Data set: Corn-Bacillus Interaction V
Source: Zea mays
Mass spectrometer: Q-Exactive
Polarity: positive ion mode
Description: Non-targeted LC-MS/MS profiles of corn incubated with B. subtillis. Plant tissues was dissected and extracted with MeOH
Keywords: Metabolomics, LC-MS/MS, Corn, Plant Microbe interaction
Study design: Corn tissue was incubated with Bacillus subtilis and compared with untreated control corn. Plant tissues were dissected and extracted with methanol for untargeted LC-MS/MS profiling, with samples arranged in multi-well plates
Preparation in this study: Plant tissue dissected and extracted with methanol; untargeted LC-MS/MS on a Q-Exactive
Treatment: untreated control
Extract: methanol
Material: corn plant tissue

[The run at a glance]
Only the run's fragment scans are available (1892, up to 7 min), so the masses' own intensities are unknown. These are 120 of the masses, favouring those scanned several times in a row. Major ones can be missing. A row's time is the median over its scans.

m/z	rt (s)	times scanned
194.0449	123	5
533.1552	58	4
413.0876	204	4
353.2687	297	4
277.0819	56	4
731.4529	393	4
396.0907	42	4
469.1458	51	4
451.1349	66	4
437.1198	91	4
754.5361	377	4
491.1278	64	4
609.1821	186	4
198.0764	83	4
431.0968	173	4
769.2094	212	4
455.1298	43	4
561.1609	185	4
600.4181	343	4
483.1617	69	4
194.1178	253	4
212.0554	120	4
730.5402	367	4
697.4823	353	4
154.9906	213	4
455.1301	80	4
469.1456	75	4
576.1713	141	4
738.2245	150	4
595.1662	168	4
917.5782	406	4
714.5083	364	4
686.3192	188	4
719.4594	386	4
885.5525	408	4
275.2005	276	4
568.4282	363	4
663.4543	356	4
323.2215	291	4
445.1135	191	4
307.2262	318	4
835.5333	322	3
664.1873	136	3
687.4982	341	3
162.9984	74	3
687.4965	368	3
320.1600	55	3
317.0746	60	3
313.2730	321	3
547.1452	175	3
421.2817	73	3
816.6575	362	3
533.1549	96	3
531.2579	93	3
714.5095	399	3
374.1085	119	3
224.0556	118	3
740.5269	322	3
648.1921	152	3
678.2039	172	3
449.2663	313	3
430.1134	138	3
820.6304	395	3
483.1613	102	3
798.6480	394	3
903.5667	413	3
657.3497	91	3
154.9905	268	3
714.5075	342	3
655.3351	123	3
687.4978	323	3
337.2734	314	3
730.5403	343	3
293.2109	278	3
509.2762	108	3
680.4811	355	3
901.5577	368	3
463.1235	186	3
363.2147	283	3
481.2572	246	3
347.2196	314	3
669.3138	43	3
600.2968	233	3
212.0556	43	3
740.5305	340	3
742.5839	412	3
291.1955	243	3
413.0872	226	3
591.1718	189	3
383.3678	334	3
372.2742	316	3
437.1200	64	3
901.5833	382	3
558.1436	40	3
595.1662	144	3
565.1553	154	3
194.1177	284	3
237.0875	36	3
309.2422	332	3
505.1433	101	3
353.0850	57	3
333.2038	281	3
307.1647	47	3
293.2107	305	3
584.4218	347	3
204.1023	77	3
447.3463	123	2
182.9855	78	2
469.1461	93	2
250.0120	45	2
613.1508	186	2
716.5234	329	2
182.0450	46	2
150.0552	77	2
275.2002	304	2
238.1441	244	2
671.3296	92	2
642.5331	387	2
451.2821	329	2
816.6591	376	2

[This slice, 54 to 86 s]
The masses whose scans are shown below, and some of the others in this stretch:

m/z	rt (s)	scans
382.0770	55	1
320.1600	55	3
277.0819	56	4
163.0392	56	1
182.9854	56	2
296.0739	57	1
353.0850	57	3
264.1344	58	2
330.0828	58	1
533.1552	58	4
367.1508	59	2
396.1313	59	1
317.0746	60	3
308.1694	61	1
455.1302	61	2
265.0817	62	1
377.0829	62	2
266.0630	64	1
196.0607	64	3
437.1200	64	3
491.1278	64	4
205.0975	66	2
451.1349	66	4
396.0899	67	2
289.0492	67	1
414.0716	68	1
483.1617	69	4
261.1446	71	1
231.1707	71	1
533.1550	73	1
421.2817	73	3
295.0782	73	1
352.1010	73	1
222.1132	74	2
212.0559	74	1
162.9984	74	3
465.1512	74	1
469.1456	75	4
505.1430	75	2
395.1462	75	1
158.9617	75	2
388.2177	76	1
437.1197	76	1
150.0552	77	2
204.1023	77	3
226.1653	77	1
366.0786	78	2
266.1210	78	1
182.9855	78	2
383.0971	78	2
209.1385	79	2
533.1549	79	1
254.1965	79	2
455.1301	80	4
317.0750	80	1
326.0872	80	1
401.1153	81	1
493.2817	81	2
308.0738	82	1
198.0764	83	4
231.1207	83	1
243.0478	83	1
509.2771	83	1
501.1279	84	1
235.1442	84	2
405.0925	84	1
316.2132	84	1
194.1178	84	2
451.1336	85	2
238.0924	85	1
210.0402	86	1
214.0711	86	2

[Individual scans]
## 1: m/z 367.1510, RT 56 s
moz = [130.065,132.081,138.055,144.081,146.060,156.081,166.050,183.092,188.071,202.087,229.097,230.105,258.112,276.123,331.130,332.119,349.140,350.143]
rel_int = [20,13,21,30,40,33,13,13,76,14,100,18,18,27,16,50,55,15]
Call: Tentative: 1-beta-D-Glucopyranosyl-L-tryptophan (C17H22N2O7, [M+H]+), NC(Cc1cn(C2OC(CO)C(O)C(O)C2O)c2ccccc12)C(=O)O, or a close isomer. Class: Nucleoside and nucleotide analogues.
Assigned peaks:
m/z 130.065 C9H8N+
m/z 132.081 C9H10N+
m/z 144.081 C10H10N+
m/z 146.060 C9H8NO+
m/z 156.081 C11H10N+
m/z 183.092 C12H11N2+
m/z 188.071 C11H10NO2+
m/z 202.087 C12H12NO2+
m/z 229.097 C13H13N2O2+
m/z 258.112 C15H16NO3+
m/z 276.123 C15H18NO4+

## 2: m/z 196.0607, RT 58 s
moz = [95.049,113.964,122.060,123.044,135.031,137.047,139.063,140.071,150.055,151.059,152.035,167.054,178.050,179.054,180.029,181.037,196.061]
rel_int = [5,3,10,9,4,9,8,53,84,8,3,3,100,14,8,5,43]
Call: Composition C9H10NO4+; not identified further.
Assigned peaks:
m/z 95.049 C6H7O+
m/z 122.060 C7H8NO+
m/z 123.044 C7H7O2+
m/z 140.071 C7H10NO2+
m/z 150.055 C8H8NO2+
m/z 178.050 C9H8NO3+
m/z 180.029 C8H6NO4+
m/z 196.061 C9H10NO4+ precursor

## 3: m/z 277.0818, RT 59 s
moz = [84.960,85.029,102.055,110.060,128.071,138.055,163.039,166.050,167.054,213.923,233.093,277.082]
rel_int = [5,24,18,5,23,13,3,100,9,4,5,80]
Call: C13H13N2O5+ fits the precursor's mass; [M+H]+ of C13H12N2O5. Structure not assigned.
Assigned peaks:
m/z 85.029 C4H5O2+
m/z 102.055 C4H8NO2+
m/z 110.060 C6H8NO+
m/z 138.055 C7H8NO2+
m/z 166.050 C8H8NO3+
m/z 233.093 C12H13N2O3+
m/z 277.082 C13H13N2O5+ precursor

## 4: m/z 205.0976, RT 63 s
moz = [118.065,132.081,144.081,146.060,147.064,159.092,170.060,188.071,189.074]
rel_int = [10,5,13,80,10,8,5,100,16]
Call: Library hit: Tryptophan; C11H12N2O2; [M+H]+; c1(CC(N)C(=O)O)c[nH]c2ccccc12. Ambiguous: O=C(O)CNCc1c[nH]c2ccccc12 fits too. Compound class: Indoles and derivatives.
Assigned peaks:
m/z 118.065 C8H8N+
m/z 132.081 C9H10N+
m/z 144.081 C10H10N+
m/z 146.060 C9H8NO+
m/z 159.092 C10H11N2+
m/z 170.060 C11H8NO+
m/z 188.071 C11H10NO2+

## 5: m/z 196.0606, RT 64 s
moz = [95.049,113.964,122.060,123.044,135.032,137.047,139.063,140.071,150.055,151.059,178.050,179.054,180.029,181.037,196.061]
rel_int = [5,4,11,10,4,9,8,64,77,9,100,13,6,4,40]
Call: Composition C9H10NO4+; not identified further.
Assigned peaks:
m/z 95.049 C6H7O+
m/z 122.060 C7H8NO+
m/z 123.044 C7H7O2+
m/z 140.071 C7H10NO2+
m/z 150.055 C8H8NO2+
m/z 178.050 C9H8NO3+
m/z 180.029 C8H6NO4+
m/z 196.061 C9H10NO4+ precursor

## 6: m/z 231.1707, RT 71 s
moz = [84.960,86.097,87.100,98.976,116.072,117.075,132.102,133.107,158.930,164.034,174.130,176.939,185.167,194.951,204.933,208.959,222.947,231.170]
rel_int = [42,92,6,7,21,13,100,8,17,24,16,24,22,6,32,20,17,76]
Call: Likely formula C11H22N2O3 ([M+H]+, ion C11H23N2O3+).

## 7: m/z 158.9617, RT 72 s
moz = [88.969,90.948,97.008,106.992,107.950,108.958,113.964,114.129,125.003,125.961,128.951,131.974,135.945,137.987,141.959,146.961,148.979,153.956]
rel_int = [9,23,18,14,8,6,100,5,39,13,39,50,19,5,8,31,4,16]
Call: Likely salt cluster ion.

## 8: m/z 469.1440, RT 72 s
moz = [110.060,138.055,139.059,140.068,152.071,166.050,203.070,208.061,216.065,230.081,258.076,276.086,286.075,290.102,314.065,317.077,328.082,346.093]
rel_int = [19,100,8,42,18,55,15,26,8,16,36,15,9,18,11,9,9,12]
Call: Small ions: 152.071 C8H10NO2+, 138.055 C7H8NO2+, 110.060 C6H8NO+.

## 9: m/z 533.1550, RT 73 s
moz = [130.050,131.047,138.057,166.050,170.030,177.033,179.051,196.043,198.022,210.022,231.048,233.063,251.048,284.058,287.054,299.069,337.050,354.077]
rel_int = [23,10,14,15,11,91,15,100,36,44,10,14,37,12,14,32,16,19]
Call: Likely formula C20H28N4O11S ([M+H]+, ion C20H29N4O11S+). Likely class: Carboxylic acids and derivatives.
Assigned peaks:
m/z 130.050 C5H8NO3+
m/z 166.050 C8H8NO3+
m/z 170.030 C3H8NO7+
m/z 179.051 C8H9N3S+•
m/z 196.043 C9H10NO2S+
m/z 198.022 C8H8NO3S+
m/z 210.022 C9H8NO3S+
m/z 231.048 C13H11O2S+
m/z 299.069 C12H15N2O5S+
m/z 337.050 C14H13N2O6S+

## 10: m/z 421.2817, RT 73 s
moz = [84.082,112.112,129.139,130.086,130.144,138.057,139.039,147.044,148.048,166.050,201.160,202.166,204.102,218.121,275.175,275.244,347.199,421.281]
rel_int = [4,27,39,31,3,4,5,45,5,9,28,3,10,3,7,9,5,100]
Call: Likely formula C22H36N4O4 ([M+H]+, ion C22H37N4O4+).
Assigned peaks:
m/z 84.082 C5H10N+
m/z 112.112 C7H14N+
m/z 129.139 C7H17N2+
m/z 130.086 C6H12NO2+
m/z 139.039 C7H7O3+
m/z 147.044 C9H7O2+
m/z 166.050 C8H8NO3+
m/z 201.160 C10H21N2O2+
m/z 204.102 C12H14NO2+
m/z 275.175 C16H23N2O2+
m/z 275.244 C13H31N4O2+
m/z 421.281 C22H37N4O4+ precursor

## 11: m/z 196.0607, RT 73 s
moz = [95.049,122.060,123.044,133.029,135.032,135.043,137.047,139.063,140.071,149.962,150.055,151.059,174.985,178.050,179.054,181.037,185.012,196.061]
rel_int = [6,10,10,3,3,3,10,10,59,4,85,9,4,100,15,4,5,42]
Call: Composition C9H10NO4+; not identified further.
Assigned peaks:
m/z 95.049 C6H7O+
m/z 122.060 C7H8NO+
m/z 123.044 C7H7O2+
m/z 140.071 C7H10NO2+
m/z 150.055 C8H8NO2+
m/z 178.050 C9H8NO3+
m/z 196.061 C9H10NO4+ precursor

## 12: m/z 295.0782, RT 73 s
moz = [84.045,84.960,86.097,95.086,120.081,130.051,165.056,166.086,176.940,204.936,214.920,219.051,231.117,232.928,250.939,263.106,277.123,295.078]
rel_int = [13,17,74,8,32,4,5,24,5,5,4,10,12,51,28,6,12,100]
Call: Likely inorganic or metal-containing ion. A better scan would help confirm this.

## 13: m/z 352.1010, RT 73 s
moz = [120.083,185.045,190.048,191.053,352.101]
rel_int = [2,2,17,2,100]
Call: Likely formula C14H19NO8 ([M+Na]+, ion C14H19NNaO8+).
Chance of each structure for C14H19NO8 [M+Na]+:
Lithospermoside, N#CC=C1C=CC(O)C(O)C1OC1OC(CO)C(O)C(O)C1O (0.10)
none of these (0.90)
Assigned peaks:
m/z 185.045 C8H9O5+
m/z 190.048 C8H9NNaO3+
m/z 352.101 C14H19NNaO8+ precursor

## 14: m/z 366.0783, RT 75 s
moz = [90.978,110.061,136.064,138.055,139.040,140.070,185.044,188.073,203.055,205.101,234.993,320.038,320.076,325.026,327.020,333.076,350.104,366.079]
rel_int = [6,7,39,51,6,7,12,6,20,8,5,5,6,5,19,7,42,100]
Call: Small ions: 139.040 C7H7O3+, 138.055 C7H8NO2+.

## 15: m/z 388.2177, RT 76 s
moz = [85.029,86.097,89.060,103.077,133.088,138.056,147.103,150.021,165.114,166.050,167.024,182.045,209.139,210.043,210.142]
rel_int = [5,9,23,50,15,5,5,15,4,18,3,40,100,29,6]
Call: Composition C15H34NO10+; not identified further. Likely class: Organooxygen compounds. A better scan would help confirm this.
Assigned peaks:
m/z 85.029 C4H5O2+
m/z 89.060 C4H9O2+
m/z 166.050 C8H8NO3+
m/z 182.045 C8H8NO4+
m/z 209.139 C9H21O5+

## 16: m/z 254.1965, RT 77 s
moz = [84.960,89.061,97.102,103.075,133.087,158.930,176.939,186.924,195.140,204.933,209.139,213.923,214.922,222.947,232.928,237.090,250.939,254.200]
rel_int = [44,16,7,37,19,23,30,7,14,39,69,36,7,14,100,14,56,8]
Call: Ion formula probably C11H28NO5+. A better scan would help confirm this. Much of the strong signal is not assigned to this ion.

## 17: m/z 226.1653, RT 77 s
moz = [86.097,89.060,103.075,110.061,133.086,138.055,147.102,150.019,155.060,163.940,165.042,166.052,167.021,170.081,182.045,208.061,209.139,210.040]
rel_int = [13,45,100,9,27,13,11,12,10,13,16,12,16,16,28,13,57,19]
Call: [M+NH4]+ of C9H20O5; best candidate, uncertain: COCCOCCOCCOCCO. Likely class: Organooxygen compounds.
Chance of each structure for C9H20O5 [M+NH4]+:
COCCOCCOCCOCCO (0.63)
none of these (0.37)
Assigned peaks:
m/z 89.060 C4H9O2+
m/z 103.075 C5H11O2+
m/z 133.086 C6H13O3+
m/z 147.102 C7H15O3+
m/z 209.139 C9H21O5+

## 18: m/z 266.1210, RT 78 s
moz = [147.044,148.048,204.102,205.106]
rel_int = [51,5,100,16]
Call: Likely formula C14H20NO2S ([M]+, ion C14H20NO2S+).
Chance of each structure for C14H20NO2S [M]+:
C[S+](C)CCCNC(=O)C=Cc1ccc(O)cc1 (in silico) (0.24)
none of these (0.76)
Assigned peaks:
m/z 147.044 C9H7O2+
m/z 204.102 C12H14NO2+

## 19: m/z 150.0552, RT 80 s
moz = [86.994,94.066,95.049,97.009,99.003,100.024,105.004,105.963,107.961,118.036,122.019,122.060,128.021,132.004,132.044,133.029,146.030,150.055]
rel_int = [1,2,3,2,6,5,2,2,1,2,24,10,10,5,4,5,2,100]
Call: Likely formula C8H7NO2 ([M+H]+, ion C8H8NO2+).

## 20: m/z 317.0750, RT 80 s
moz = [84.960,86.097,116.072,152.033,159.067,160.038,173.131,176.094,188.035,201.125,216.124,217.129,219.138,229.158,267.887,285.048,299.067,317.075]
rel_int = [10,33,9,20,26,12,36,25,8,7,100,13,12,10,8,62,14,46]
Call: Ion formula probably C13H14N2NaO6+. Another ion of the same compound would help confirm this.

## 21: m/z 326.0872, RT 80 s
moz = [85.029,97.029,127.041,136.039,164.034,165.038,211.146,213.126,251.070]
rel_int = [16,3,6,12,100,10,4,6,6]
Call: Likely formula C14H15NO8 ([M+H]+, ion C14H16NO8+). A better scan would help confirm this.
Assigned peaks:
m/z 85.029 C4H5O2+
m/z 136.039 C7H6NO2+
m/z 164.034 C8H6NO3+

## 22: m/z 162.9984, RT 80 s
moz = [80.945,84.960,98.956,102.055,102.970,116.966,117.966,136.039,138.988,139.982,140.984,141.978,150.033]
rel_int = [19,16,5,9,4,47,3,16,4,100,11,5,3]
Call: Likely inorganic or metal-containing ion.

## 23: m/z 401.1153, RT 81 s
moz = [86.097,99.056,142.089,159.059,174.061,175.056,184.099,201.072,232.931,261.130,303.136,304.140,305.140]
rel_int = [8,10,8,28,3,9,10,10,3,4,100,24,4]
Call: [M+H]+ of C13H25N2O8PS; best candidate, uncertain: S-acetylphosphopantotheine, CC(=O)SCCNC(=O)CCNC(=O)C(O)C(C)(C)COP(=O)(O)O. Likely class: Carboxylic acids and derivatives.
Chance of each structure for C13H25N2O8PS [M+H]+:
S-acetylphosphopantotheine, CC(=O)SCCNC(=O)CCNC(=O)C(O)C(C)(C)COP(=O)(O)O (0.68)
none of these (0.32)
Assigned peaks:
m/z 86.097 C5H12N+
m/z 99.056 C4H7N2O+
m/z 159.059 C6H11N2OS+
m/z 184.099 C12H12N2+•
m/z 303.136 C13H23N2O4S+

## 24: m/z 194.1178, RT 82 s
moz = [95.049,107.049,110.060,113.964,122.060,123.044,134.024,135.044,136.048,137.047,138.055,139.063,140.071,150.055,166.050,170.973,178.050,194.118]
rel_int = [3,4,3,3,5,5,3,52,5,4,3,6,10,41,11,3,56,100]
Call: Composition C11H16NO2+; not identified further.
Assigned peaks:
m/z 95.049 C6H7O+
m/z 107.049 C7H7O+
m/z 110.060 C6H8NO+
m/z 122.060 C7H8NO+
m/z 123.044 C7H7O2+
m/z 135.044 C8H7O2+
m/z 138.055 C7H8NO2+
m/z 139.063 C7H9NO2+•
m/z 140.071 C7H10NO2+
m/z 150.055 C8H8NO2+
m/z 194.118 C11H16NO2+ precursor

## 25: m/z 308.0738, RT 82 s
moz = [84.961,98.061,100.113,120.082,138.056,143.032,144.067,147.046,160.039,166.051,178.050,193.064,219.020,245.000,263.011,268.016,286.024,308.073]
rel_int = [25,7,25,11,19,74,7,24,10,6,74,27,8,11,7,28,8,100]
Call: Ion formula probably C15H12F2NO4+.

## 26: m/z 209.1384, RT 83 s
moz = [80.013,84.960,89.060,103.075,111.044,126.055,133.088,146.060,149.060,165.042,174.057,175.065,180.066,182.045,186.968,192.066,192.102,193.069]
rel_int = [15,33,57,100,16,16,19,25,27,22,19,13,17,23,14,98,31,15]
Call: Appears at about the same time as scan 17, and together they fit one molecule, C9H20O5, as [M+NH4]+ there and [M+H]+ here. [M+H]+ of C9H20O5; best candidate, uncertain: COCCOCCOCCOCCO. Much of the strong signal is not assigned to this ion.

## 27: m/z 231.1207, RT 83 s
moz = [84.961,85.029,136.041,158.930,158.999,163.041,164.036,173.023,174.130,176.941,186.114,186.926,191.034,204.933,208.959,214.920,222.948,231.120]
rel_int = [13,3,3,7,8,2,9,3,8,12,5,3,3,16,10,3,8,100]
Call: Not annotated.

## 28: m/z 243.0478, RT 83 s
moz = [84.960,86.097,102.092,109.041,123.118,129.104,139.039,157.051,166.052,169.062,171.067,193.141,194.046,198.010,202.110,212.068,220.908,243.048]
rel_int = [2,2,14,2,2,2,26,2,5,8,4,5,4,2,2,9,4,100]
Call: Ion formula probably C8H12NaO7+. Another ion of the same compound would help confirm this.

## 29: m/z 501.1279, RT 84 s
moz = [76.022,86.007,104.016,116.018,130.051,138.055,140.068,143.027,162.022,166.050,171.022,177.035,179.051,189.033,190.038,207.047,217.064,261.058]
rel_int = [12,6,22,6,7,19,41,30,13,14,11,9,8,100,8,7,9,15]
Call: Ion formula probably C19H25N4O10S+.
Assigned peaks:
m/z 76.022 C2H6NS+
m/z 86.007 C3H4NS+
m/z 104.016 C3H6NOS+
m/z 138.055 C7H8NO2+
m/z 140.068 C5H8N4O+•
m/z 143.027 C5H7N2OS+
m/z 162.022 C5H8NO3S+
m/z 166.050 C8H8NO3+
m/z 261.058 C14H13O3S+

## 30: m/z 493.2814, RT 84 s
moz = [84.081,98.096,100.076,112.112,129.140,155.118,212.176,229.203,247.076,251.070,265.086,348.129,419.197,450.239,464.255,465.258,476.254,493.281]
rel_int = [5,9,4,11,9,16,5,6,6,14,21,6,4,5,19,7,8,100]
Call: [M+H]+ of C28H36N4O4; a weak lead is O=C1C2c3cc(ccc3OC2c2ccc(O)cc2)C2CC(O)=NCCCN1CCCCNCCCN2 or something close to it.
Chance of each structure for C28H36N4O4 [M+H]+:
O=C1C2c3cc(ccc3OC2c2ccc(O)cc2)C2CC(O)=NCCCN1CCCCNCCCN2 (0.35)
O=C1CC2NCCCNCCCCN(CCCN1)C(=O)C=Cc1ccc(O)c(c1)Oc1ccc2cc1 (0.12)
O=C1CC2NCCCNCCCCN(CCCN1)C(=O)C1c3c(cccc32)OC1c1ccc(O)cc1 (0.11)
O=C1CC2NCCCCNCCCN(CCCN1)C(=O)C1c3cc2ccc3OC1c1ccc(O)cc1 (0.06)
none of these (0.36)
Assigned peaks:
m/z 84.081 C5H10N+
m/z 98.096 C6H12N+
m/z 100.076 C5H10NO+
m/z 112.112 C7H14N+
m/z 155.118 C8H15N2O+
m/z 212.176 C11H22N3O+
m/z 229.203 C11H25N4O+
m/z 247.076 C17H11O2+
m/z 251.070 C16H11O3+
m/z 265.086 C17H13O3+
m/z 419.197 C25H27N2O4+
m/z 450.239 C26H32N3O4+
m/z 464.255 C27H34N3O4+
m/z 476.254 C28H34N3O4+
m/z 493.281 C28H37N4O4+ precursor

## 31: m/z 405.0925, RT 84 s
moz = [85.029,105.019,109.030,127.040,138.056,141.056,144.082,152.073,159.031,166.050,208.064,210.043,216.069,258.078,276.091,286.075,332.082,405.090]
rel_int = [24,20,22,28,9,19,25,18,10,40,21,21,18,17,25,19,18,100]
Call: No annotation.

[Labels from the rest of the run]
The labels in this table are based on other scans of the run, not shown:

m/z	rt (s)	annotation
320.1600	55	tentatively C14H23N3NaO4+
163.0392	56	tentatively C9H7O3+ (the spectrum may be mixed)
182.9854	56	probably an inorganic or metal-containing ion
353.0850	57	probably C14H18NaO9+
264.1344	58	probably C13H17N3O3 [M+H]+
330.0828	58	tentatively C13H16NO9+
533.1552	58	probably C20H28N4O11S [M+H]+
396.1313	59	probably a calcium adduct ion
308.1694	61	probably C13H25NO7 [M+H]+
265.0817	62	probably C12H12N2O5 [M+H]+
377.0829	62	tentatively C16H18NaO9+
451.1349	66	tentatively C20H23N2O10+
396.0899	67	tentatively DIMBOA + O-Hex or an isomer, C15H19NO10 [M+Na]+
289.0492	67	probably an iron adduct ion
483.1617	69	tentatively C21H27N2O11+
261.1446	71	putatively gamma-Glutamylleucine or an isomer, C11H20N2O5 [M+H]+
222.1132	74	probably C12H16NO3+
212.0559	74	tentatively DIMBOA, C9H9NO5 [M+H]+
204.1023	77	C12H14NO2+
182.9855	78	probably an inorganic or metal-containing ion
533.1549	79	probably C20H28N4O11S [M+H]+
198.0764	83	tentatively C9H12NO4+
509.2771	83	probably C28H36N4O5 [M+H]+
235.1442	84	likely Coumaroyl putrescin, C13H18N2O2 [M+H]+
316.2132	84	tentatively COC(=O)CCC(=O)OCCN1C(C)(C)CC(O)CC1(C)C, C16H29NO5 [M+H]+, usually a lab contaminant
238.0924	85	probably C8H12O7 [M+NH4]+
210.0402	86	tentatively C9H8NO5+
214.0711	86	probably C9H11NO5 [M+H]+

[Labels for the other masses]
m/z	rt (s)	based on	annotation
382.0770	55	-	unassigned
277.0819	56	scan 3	probably C13H12N2O5 [M+H]+
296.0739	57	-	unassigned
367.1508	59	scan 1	tentatively 1-beta-D-Glucopyranosyl-L-tryptophan or an isomer, C17H22N2O7 [M+H]+
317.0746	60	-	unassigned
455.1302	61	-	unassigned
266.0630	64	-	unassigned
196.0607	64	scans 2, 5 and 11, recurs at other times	C9H10NO4+ (perhaps background, or a peak's tail)
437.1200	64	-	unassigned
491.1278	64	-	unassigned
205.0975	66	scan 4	putatively Tryptophan or an isomer, C11H12N2O2 [M+H]+
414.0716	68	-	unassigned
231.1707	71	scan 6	probably C11H22N2O3 [M+H]+
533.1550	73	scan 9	probably C20H28N4O11S [M+H]+
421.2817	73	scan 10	probably C22H36N4O4 [M+H]+
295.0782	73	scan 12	probably an inorganic or metal-containing ion
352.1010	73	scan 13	probably C14H19NO8 [M+Na]+
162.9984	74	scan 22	probably an inorganic or metal-containing ion
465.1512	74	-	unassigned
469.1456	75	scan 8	unassigned
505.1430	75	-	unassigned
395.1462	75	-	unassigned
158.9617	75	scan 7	probably a salt cluster ion
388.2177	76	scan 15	probably C15H34NO10+
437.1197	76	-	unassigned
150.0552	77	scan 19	probably C8H7NO2 [M+H]+
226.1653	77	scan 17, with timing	probably [M+NH4]+ of the molecule that gives 209.1385 (tentatively COCCOCCOCCOCCO), usually a lab contaminant
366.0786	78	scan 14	unassigned
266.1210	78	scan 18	probably C14H20NO2S [M]+
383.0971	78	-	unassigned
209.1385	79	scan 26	tentatively COCCOCCOCCOCCO, C9H20O5 [M+H]+ (the spectrum may be mixed), usually a lab contaminant
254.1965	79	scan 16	tentatively C11H28NO5+ (the spectrum may be mixed)
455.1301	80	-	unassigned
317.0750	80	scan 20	tentatively C13H14N2NaO6+
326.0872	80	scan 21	probably C14H15NO8 [M+H]+
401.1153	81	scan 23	tentatively S-acetylphosphopantotheine, C13H25N2O8PS [M+H]+
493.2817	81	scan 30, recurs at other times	tentatively O=C1C2c3cc(ccc3OC2c2ccc(O)cc2)C2CC(O)=NCCCN1CCCCNCCCN2 or an isomer, C28H36N4O4 [M+H]+ (perhaps background, or a peak's tail)
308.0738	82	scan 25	tentatively C15H12F2NO4+
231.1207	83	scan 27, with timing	probably [M+Na]+ of the molecule that gives 209.1385 (tentatively COCCOCCOCCOCCO), usually a lab contaminant
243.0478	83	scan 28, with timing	probably [M+Na]+ of the molecule that gives 238.0924 (C8H12O7)
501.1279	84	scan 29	tentatively C19H25N4O10S+
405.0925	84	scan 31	unassigned
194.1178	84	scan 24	C11H16NO2+
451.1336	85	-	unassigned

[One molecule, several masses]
- At 79 s, 3 masses probably come from one molecule, tentatively COCCOCCOCCOCCO (C9H20O5), usually a lab contaminant: 209.1385 [M+H]+, 231.1207 [M+Na]+ and 226.1653 [M+NH4]+.
- At 85 s, 2 masses probably come from one molecule, C8H12O7: 238.0924 [M+NH4]+ and 243.0478 [M+Na]+.